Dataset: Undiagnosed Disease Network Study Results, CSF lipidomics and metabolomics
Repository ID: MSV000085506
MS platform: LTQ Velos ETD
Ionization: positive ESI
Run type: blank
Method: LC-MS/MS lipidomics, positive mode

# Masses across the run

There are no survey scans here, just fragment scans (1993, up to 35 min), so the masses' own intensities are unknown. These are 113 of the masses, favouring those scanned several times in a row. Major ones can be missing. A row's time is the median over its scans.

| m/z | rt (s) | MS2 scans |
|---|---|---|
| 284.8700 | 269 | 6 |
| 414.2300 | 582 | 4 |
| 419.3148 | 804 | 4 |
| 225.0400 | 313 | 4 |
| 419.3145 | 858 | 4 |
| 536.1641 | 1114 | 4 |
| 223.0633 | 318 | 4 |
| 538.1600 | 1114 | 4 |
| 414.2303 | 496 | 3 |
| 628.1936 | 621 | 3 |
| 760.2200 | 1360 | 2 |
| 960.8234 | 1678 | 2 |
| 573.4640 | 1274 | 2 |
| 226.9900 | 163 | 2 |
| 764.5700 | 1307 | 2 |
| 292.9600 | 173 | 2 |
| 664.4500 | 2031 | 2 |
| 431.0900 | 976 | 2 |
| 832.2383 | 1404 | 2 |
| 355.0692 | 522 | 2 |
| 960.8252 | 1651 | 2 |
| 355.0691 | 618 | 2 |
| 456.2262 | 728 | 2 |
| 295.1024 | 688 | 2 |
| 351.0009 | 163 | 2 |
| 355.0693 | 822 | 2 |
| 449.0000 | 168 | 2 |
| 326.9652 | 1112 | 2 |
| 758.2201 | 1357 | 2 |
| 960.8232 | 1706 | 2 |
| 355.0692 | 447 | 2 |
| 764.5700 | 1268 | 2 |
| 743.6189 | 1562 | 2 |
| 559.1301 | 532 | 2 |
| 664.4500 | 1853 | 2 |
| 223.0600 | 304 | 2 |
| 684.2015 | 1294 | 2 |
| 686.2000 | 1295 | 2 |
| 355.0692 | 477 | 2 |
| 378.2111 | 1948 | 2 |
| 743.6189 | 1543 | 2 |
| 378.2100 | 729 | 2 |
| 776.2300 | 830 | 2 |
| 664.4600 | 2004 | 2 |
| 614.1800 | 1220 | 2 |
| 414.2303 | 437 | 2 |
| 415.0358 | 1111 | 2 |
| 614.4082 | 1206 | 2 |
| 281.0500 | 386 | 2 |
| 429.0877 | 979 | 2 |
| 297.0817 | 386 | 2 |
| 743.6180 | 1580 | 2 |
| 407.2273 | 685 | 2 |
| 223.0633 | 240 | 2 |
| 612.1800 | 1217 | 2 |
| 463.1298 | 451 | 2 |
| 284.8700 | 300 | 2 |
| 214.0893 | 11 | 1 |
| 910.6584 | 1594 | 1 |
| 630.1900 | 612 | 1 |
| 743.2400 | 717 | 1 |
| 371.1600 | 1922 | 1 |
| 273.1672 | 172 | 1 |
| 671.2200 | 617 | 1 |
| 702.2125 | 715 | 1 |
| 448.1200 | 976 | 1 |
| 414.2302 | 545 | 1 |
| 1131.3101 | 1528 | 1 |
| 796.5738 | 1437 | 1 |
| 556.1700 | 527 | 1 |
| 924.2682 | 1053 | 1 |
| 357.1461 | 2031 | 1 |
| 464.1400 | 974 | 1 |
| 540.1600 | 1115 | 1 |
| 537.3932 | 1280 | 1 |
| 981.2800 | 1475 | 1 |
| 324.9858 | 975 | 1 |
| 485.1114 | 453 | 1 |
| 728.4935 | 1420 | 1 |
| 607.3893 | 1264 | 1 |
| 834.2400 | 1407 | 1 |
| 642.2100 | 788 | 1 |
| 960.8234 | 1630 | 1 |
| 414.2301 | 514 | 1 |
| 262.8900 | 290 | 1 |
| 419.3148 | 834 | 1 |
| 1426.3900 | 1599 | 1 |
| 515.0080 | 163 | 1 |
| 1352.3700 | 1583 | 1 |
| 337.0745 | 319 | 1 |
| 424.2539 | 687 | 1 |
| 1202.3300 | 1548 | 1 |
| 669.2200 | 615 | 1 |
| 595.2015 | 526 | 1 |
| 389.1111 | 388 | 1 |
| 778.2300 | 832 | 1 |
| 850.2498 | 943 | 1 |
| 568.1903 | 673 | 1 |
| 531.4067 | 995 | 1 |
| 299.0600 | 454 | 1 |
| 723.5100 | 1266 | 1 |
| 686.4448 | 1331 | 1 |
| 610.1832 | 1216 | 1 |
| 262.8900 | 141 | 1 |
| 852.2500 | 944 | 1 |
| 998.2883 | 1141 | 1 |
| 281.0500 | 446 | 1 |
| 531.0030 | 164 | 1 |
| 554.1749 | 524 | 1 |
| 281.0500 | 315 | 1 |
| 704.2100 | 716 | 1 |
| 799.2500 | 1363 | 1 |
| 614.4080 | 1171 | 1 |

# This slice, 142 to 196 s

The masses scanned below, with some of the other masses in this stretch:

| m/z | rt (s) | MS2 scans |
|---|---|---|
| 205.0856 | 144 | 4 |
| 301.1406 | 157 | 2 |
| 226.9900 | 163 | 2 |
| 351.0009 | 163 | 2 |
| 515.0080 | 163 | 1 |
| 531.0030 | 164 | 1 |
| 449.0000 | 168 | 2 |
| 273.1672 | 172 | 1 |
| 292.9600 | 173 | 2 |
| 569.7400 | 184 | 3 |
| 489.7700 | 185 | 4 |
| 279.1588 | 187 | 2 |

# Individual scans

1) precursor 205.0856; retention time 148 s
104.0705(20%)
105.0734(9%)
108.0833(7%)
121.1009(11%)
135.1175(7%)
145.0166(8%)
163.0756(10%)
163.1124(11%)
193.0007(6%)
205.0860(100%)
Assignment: Tentative composition C12H13O3+.

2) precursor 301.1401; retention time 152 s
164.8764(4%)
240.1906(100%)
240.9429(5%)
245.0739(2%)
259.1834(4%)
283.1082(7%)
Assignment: Tentative composition C16H22NaO4+. This scan alone may not settle the call. Much of the strong signal is not assigned to this ion.

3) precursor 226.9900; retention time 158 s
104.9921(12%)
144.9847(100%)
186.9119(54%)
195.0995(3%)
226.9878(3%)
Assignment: Likely salt cluster ion: C4H7O5Na4+. Confidence 0.97.

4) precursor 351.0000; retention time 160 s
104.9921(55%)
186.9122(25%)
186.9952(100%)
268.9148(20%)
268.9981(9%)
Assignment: Likely salt cluster ion: C8H12O8Na5+. Confidence 0.88.

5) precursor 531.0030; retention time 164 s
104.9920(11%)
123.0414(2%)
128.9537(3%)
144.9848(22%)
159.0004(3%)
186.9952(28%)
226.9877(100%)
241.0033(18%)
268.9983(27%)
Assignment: Reads as inorganic or metal-containing ion. This scan alone may not settle the call. Confidence 0.69.

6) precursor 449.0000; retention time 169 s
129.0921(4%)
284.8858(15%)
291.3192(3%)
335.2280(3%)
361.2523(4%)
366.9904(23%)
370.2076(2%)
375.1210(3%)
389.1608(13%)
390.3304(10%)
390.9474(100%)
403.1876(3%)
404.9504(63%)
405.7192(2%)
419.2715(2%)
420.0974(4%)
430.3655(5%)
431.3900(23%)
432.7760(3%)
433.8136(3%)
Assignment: Reads as inorganic or metal-containing ion. This scan alone may not settle the call. Confidence 0.69.

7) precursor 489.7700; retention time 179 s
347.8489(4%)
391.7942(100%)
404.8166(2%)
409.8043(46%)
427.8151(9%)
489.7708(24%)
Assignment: Reads as inorganic or metal-containing ion. Confidence 0.80.

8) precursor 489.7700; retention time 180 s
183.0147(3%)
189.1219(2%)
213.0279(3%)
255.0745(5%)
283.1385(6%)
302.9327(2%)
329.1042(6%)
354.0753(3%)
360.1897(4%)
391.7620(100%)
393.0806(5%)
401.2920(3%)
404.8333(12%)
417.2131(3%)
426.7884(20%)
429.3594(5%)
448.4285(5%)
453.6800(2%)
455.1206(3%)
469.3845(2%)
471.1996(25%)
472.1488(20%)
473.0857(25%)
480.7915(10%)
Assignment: Reads as inorganic or metal-containing ion. This scan alone may not settle the call. Confidence 0.78.

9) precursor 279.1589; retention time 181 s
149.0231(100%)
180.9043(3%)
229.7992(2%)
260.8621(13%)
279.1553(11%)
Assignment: Likely formula C16H22O4 ([M+H]+, ion C16H23O4+). Confidence 0.87. Class: Benzene and substituted derivatives.
Peak formulas, by exact mass: 149.0231 C8H5O3+

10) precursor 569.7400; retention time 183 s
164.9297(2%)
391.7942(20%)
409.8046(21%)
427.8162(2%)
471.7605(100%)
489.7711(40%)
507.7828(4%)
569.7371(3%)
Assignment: Reads as inorganic or metal-containing ion. Confidence 0.80.

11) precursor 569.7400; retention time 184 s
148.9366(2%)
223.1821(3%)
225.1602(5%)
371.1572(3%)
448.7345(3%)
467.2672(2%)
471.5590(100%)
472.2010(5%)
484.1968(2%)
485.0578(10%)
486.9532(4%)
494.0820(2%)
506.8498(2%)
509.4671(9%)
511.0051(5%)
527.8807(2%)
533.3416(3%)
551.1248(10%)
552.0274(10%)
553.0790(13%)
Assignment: Reads as inorganic or metal-containing ion. This scan alone may not settle the call. Confidence 0.78.

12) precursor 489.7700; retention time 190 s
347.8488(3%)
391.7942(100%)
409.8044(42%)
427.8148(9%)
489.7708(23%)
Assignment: Reads as inorganic or metal-containing ion. Confidence 0.80.

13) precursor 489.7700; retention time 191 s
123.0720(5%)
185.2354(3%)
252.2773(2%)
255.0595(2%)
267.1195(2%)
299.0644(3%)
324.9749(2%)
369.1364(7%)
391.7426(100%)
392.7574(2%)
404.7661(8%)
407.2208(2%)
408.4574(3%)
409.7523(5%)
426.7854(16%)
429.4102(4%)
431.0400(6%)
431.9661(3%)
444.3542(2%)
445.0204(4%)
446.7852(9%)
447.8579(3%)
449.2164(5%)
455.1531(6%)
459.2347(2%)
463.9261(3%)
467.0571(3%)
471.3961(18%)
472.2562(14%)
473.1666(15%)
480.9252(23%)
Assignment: Reads as inorganic or metal-containing ion. This scan alone may not settle the call. Confidence 0.78.

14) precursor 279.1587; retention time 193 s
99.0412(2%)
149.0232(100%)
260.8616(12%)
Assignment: Likely formula C16H22O4 ([M+H]+, ion C16H23O4+). Confidence 0.86.
Peak formulas, by exact mass: 149.0232 C8H5O3+

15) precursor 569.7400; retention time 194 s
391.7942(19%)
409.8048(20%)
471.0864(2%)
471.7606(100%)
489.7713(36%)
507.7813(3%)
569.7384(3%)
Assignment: Reads as inorganic or metal-containing ion. Confidence 0.80.

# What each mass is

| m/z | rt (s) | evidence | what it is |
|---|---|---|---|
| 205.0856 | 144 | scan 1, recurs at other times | tentatively C12H13O3+ (perhaps background, or a peak's tail) |
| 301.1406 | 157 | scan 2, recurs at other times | tentatively C16H22NaO4+ (the spectrum may be mixed) (perhaps background, or a peak's tail) |
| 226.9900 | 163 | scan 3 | probably a salt cluster ion |
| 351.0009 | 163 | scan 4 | probably a salt cluster ion |
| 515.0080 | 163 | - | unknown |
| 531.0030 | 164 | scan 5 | probably an inorganic or metal-containing ion |
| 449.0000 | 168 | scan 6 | probably an inorganic or metal-containing ion |
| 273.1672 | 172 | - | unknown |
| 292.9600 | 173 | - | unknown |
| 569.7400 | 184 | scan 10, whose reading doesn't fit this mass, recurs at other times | unknown (perhaps background, or a peak's tail) |
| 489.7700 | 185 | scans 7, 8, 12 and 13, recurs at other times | probably an inorganic or metal-containing ion (perhaps background, or a peak's tail) |
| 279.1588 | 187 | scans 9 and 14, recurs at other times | probably C16H22O4 [M+H]+ (perhaps background, or a peak's tail) |